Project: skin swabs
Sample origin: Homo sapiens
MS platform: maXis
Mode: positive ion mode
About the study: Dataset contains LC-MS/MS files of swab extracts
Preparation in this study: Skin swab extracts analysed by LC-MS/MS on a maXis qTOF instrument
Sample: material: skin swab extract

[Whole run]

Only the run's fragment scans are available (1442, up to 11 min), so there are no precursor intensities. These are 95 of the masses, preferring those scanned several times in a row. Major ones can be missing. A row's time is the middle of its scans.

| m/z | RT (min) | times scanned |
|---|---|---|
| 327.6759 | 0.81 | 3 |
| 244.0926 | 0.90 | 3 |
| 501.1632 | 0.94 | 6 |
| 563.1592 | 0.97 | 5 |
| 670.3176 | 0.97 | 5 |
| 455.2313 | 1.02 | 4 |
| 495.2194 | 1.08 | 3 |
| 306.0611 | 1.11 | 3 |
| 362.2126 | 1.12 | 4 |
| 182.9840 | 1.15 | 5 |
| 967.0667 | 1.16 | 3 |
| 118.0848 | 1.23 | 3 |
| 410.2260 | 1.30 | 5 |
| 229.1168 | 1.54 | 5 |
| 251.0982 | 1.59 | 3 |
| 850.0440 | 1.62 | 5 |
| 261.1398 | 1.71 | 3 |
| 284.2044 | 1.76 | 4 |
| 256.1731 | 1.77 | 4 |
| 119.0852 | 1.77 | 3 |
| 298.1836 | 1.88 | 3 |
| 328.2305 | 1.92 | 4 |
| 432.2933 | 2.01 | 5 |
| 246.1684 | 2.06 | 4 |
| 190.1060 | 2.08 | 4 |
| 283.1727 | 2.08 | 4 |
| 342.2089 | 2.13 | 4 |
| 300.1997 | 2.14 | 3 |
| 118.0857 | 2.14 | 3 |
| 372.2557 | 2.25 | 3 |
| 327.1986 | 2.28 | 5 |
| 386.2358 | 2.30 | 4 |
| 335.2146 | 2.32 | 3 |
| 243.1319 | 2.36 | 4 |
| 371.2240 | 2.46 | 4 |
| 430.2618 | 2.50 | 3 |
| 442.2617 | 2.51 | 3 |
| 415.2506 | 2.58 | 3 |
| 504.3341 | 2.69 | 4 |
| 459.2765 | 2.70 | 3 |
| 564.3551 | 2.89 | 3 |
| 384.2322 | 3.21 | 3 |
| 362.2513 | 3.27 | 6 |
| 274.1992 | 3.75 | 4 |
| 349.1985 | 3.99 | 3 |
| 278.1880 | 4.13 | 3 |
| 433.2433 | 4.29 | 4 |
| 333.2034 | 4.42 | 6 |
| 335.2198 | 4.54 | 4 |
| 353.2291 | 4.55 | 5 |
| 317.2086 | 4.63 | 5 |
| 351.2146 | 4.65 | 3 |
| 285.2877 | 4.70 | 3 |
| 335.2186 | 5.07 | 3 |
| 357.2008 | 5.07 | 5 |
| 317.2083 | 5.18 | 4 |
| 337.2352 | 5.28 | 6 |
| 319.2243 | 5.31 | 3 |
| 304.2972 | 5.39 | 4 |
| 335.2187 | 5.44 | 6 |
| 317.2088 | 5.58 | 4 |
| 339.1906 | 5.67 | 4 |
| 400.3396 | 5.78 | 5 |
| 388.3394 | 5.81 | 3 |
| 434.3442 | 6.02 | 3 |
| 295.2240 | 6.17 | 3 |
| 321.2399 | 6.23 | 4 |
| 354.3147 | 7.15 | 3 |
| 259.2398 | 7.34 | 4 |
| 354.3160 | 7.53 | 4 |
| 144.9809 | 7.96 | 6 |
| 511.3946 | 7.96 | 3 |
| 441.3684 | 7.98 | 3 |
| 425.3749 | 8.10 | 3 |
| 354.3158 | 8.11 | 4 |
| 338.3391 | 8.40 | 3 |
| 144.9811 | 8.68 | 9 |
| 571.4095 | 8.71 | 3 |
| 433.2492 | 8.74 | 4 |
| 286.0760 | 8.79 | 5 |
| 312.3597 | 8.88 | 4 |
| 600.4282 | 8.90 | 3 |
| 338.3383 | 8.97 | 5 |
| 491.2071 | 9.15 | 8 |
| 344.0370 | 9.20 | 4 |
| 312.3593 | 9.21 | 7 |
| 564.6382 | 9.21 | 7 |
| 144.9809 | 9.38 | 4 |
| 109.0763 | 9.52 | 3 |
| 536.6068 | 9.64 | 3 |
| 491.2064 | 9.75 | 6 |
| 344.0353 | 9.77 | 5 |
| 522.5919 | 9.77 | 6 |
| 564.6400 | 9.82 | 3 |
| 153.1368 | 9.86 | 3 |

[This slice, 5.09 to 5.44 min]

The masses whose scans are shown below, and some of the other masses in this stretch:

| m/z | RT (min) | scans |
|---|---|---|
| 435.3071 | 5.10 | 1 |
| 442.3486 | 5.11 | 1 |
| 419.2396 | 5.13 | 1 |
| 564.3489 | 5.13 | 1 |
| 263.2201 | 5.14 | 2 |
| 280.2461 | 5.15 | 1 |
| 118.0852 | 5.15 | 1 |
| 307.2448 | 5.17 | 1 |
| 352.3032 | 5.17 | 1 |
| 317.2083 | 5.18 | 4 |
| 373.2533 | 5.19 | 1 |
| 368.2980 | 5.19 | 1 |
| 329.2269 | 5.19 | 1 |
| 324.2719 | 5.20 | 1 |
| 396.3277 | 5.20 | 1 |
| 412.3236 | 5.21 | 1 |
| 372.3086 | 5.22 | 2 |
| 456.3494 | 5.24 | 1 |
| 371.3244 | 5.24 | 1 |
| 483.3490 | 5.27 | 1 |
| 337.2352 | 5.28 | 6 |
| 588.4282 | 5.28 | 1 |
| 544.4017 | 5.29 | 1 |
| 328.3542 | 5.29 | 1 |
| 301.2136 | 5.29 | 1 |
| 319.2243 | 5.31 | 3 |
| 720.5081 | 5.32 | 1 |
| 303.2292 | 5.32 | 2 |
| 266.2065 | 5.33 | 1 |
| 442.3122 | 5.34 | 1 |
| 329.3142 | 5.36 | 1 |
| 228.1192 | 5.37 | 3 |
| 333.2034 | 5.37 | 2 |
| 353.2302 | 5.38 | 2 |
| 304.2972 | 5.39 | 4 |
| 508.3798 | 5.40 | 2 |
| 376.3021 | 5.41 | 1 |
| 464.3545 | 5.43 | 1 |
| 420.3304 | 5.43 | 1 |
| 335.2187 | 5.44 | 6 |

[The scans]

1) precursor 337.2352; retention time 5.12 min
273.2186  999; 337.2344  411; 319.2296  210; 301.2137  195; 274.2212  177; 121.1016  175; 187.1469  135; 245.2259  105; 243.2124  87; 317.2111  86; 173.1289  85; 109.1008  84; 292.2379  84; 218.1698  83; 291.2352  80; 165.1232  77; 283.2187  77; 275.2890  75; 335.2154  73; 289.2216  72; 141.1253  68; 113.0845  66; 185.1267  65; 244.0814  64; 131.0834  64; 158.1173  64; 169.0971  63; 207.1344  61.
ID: C20H33O4+; most likely C20H32O4 as [M+H]+. No structure assigned.
Fragment ions: 337.2344 C20H33O4+ (precursor); 319.2296 C20H31O3+ (H2O lost); 301.2137 C20H29O2+ (2 H2O lost); 273.2186 C19H29O+ (CH2O2 + H2O lost); 245.2259 C18H29+ (C2H4O4 lost); 243.2124 C18H27+ (C2H6O4 lost); 187.1469 C14H19+; 121.1016 C9H13+; 109.1008 C8H13+

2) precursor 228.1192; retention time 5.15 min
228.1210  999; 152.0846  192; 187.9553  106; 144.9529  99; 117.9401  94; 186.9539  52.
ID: Ion formula probably C9H19NNaO4+. Another ion of the same compound would help confirm this.

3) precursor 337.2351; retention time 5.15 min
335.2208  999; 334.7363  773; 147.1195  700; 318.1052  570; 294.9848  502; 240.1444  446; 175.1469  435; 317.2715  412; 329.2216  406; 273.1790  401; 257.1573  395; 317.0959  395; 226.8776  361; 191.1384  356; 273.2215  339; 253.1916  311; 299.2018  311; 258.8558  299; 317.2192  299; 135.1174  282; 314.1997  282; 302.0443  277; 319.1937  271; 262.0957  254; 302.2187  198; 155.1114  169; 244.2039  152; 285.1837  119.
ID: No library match. No formula scored well. Losses from the precursor: CH2O2 + H2O to 273.2215. Small ions: 135.1174 C10H15+.

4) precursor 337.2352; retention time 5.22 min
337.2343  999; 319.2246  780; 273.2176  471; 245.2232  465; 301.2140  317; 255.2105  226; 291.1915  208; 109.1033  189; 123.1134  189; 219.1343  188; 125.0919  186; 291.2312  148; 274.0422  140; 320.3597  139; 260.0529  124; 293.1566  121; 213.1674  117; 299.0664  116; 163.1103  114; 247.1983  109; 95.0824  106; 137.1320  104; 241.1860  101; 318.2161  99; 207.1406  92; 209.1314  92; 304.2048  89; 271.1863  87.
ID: C20H33O4+; most likely C20H32O4 as [M+H]+. No structure assigned.

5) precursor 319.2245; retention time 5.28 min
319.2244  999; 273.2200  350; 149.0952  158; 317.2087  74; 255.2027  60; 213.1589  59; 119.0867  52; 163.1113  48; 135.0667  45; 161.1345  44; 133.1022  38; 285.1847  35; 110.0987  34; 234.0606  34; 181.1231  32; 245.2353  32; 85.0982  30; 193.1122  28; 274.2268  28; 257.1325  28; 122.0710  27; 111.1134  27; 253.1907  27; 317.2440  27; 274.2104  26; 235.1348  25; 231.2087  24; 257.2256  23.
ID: Comes out with scan 1, and the two masses fit one molecule, C20H32O4, as [M+H]+ there and [M+H-H2O]+ here. The ion is then C20H31O3+.
Fragment ions: 319.2244 C20H31O3+ (precursor); 285.1847 C19H25O2+; 273.2200 C19H29O+ (CH2O2 lost); 257.2256 C19H29+ (CH2O3 lost); 235.1348 C14H19O3+ (C6H12 lost); 231.2087 C17H27+ (C3H4O3 lost); 181.1231 C11H17O2+; 163.1113 C11H15O+; 149.0952 C10H13O+; 133.1022 C10H13+; 119.0867 C9H11+

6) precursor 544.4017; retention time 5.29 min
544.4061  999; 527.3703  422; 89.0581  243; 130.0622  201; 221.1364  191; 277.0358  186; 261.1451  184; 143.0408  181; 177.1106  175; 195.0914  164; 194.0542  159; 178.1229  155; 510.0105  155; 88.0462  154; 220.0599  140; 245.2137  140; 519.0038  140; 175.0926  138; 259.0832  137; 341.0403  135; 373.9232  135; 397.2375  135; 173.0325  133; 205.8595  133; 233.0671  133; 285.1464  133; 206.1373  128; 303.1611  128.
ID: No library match. No formula scored well. Small ions: 89.0581 C4H9O2+.

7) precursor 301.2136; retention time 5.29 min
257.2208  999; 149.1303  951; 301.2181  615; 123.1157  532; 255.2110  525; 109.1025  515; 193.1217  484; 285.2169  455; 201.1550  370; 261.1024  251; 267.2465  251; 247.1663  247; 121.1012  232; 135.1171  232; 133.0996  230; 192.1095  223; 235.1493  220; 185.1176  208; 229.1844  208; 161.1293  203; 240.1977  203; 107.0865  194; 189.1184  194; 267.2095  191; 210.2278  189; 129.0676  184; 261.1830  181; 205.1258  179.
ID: Ion formula probably C20H29O2+. Much of the strong signal is not assigned to this ion.

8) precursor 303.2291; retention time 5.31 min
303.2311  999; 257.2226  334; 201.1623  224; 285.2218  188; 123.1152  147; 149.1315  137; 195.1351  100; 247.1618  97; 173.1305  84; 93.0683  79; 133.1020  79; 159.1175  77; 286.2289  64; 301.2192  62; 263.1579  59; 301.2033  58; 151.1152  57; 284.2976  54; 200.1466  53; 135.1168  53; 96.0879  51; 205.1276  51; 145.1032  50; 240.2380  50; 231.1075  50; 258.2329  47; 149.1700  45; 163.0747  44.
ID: Ion formula probably C20H31O2+.
Candidates for C20H30O2 [M+H]+, with the chance of each: 0.10 (5xi,9xi,13alpha)-Pimara-7,15-dien-18-oic acid, C=CC1(C)CCC2C(=CCC3C(C)(C(=O)O)CCCC23C)C1; 0.90 something else
Fragment ions: 303.2311 C20H31O2+ (precursor); 285.2218 C20H29O+ (H2O lost); 201.1623 C15H21+; 173.1305 C13H17+; 163.0747 C10H11O2+; 159.1175 C12H15+; 149.1315 C11H17+; 135.1168 C10H15+; 133.1020 C10H13+; 123.1152 C9H15+; 93.0683 C7H9+

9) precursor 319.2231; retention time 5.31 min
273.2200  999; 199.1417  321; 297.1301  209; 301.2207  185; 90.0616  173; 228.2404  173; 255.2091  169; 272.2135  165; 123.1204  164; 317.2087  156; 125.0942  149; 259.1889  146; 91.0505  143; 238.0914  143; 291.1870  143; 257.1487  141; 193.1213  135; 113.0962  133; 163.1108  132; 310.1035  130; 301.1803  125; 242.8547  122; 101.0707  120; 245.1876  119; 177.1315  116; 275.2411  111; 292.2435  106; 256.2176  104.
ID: Appears at about the same time as scan 1, and the two masses fit one molecule, C20H32O4, as [M+H]+ there and [M+H-H2O]+ here. That would make the ion C20H31O3+.

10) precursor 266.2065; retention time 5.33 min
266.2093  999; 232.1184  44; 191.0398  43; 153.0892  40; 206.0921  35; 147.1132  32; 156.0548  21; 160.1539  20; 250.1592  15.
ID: Ion formula probably C14H29NNaO2+. Another ion of the same compound would help confirm this.

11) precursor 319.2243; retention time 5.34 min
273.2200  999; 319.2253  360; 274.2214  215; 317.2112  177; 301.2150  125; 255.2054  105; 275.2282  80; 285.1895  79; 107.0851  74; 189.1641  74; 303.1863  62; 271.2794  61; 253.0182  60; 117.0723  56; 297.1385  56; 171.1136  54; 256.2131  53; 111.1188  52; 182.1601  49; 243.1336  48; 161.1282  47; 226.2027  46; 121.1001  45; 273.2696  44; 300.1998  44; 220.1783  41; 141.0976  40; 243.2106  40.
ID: This mass peaks at the same time as that of scan 1, and the two masses fit one molecule, C20H32O4, as [M+H]+ there and [M+H-H2O]+ here. That would make the ion C20H31O3+.
Candidates for C20H30O3 [M+H]+, with the chance of each: 0.32 Isosteviol, CC12CCC3C(CCC4C(C)(C(=O)O)CCCC34C)(CC1=O)C2; 0.68 something else
Fragment ions: 319.2253 C20H31O3+ (precursor); 301.2150 C20H29O2+ (H2O lost); 273.2200 C19H29O+ (CH2O2 lost); 243.2106 C18H27+ (C2H4O3 lost); 189.1641 C14H21+; 121.1001 C9H13+; 107.0851 C8H11+

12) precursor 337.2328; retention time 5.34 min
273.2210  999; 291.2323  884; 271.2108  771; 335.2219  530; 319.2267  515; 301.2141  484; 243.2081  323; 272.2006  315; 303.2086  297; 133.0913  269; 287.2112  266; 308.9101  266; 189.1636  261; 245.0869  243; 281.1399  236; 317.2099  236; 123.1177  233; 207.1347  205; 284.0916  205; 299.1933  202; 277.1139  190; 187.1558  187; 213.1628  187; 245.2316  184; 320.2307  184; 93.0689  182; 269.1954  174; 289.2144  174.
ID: The ion is C20H33O4+. This scan alone may not settle the call.

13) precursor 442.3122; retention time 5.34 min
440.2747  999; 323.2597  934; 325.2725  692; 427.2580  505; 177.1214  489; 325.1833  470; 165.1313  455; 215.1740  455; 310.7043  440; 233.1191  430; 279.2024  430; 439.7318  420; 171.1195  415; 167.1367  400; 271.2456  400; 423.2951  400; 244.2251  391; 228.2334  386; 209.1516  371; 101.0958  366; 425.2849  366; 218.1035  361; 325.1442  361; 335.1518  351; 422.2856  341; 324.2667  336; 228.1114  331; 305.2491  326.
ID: The ion is C22H45NNaO6+. Another ion of the same compound would help confirm this.

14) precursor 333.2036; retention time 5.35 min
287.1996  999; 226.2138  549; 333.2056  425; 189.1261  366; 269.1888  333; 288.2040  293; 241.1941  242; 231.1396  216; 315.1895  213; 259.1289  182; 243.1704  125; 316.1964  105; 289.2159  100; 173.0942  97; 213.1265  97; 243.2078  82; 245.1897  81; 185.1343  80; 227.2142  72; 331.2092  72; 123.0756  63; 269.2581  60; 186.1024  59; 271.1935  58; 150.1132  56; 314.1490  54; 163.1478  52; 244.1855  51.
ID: C20H29O4+; most likely C20H28O4 as [M+H]+. No structure assigned. This scan alone may not settle the call.
Fragment ions: 333.2056 C20H29O4+ (precursor); 289.2159 C19H29O2+ (CO2 lost); 287.1996 C19H27O2+ (CH2O2 lost); 269.1888 C19H25O+ (CH2O2 + H2O lost); 245.1897 C17H25O+ (C3H4O3 lost); 243.2078 C18H27+ (C2H2O4 lost); 241.1941 C18H25+ (C2H4O4 lost); 231.1396 C15H19O2+; 213.1265 C15H17O+; 189.1261 C13H17O+; 185.1343 C14H17+; 173.0942 C12H13O+; 163.1478 C12H19+

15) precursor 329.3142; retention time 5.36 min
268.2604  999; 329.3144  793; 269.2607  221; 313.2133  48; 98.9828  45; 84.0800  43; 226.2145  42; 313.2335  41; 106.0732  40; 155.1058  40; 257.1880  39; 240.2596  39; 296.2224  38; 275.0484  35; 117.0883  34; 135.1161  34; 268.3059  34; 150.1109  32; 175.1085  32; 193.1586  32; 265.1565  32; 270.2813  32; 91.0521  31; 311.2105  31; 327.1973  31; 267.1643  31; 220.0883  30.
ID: C19H41N2O2+; most likely C19H40N2O2 as [M+H]+. No structure assigned.
Candidates for C19H40N2O2 [M+H]+, with the chance of each: 0.46 N,N-dimethyl-3-(tetradecanoylamino)propan-1-amine oxide, CCCCCCCCCCCCCC(=O)NCCC[N+](C)(C)[O-]; 0.54 something else
Fragment ions: 329.3144 C19H41N2O2+ (precursor); 269.2607 C16H33N2O+ (C3H8O lost); 268.2604 C17H34NO+ (C2H7NO lost); 226.2145 C14H28NO+; 84.0800 C5H10N+

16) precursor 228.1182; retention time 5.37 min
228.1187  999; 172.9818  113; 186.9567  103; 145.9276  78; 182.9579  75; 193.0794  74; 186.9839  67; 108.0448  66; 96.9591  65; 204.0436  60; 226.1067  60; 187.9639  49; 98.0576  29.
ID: The ion is C9H19NNaO4+. Another ion of the same compound would help confirm this.

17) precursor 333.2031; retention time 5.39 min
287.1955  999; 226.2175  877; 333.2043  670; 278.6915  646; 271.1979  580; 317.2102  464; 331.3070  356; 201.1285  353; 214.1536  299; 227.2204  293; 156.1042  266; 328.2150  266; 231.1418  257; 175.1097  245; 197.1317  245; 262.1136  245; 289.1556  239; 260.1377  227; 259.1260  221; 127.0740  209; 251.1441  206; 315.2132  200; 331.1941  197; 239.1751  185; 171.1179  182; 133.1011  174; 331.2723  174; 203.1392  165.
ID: The ion is C20H29O4+. This scan alone may not settle the call. Much of the strong signal is not assigned to this ion.

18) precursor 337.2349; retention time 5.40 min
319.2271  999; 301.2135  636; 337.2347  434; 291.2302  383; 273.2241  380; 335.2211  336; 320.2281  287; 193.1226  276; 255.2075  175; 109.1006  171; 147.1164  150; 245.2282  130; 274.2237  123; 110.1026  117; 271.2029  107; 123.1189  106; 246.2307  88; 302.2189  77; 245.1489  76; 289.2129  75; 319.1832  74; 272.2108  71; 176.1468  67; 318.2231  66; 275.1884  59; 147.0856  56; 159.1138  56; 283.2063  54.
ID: Ion formula probably C20H33O4+.
Fragment ions: 337.2347 C20H33O4+ (precursor); 319.2271 C20H31O3+ (H2O lost); 301.2135 C20H29O2+ (2 H2O lost); 291.2302 C19H31O2+ (CH2O2 lost); 289.2129 C19H29O2+ (CH4O2 lost); 283.2063 C20H27O+ (3 H2O lost); 273.2241 C19H29O+ (CH2O2 + H2O lost); 271.2029 C19H27O+; 255.2075 C19H27+; 245.2282 C18H29+ (C2H4O4 lost); 193.1226 C12H17O2+; 147.1164 C11H15+; 109.1006 C8H13+

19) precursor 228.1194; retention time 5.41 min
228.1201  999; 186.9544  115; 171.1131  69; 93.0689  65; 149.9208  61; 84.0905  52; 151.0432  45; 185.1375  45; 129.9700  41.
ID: The ion is C9H19NNaO4+. Another ion of the same compound would help confirm this.

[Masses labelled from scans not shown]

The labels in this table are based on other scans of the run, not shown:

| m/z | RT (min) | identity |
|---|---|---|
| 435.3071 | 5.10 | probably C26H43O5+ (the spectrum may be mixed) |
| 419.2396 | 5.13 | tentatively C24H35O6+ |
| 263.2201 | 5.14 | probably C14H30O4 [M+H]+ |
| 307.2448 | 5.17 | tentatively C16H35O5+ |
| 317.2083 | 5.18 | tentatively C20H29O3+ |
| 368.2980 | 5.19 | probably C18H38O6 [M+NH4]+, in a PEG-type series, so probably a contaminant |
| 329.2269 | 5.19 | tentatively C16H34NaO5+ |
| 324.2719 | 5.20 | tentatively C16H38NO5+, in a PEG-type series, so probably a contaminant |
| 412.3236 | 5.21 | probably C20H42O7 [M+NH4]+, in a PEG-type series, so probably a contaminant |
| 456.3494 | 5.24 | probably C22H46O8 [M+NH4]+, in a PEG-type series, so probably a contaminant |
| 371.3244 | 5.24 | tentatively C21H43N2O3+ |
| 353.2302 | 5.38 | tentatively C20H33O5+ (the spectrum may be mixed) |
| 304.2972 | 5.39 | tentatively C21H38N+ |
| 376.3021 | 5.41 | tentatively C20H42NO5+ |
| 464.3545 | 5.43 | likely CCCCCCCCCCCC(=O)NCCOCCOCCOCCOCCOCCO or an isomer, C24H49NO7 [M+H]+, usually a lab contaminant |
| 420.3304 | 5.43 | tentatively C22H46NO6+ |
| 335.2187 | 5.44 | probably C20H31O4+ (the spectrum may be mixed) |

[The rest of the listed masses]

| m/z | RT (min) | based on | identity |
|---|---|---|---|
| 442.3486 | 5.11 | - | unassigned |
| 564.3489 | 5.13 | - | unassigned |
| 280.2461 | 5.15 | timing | probably [M+NH4]+ of the molecule that gives 263.2201 (C14H30O4) |
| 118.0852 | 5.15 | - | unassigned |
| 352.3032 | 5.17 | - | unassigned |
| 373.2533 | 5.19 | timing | probably [M+Na]+ of the molecule that gives 368.2980 (C18H38O6), in a PEG-type series, so probably a contaminant |
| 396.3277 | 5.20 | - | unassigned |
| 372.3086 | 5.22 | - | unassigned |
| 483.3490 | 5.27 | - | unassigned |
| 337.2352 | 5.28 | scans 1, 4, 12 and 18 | probably C20H32O4 [M+H]+ |
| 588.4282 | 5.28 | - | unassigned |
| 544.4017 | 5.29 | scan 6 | unassigned |
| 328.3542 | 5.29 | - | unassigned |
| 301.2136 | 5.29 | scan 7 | tentatively C20H29O2+ (the spectrum may be mixed) |
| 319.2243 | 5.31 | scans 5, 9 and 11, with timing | probably [M+H-H2O]+ of the molecule that gives 337.2352 (C20H32O4) |
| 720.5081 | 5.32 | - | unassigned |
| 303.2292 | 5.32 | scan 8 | tentatively C20H31O2+ |
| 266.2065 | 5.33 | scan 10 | tentatively C14H29NNaO2+ |
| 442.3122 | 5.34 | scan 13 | probably C22H45NNaO6+ |
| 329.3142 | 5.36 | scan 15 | probably C19H40N2O2 [M+H]+ |
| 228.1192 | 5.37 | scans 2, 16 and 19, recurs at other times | tentatively C9H19NNaO4+ (perhaps background, or a peak's tail) |
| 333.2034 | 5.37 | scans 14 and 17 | probably C20H28O4 [M+H]+ |
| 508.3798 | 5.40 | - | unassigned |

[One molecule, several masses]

- At 5.14 min, 2 masses probably come from one molecule, C14H30O4: 263.2201 [M+H]+ and 280.2461 [M+NH4]+.
- At 5.19 min, 2 masses probably come from one molecule, C18H38O6, in a PEG-type series, so probably a contaminant: 368.2980 [M+NH4]+ and 373.2533 [M+Na]+.
- At 5.28 min, 2 masses probably come from one molecule, C20H32O4: 337.2352 [M+H]+ and 319.2243 [M+H-H2O]+.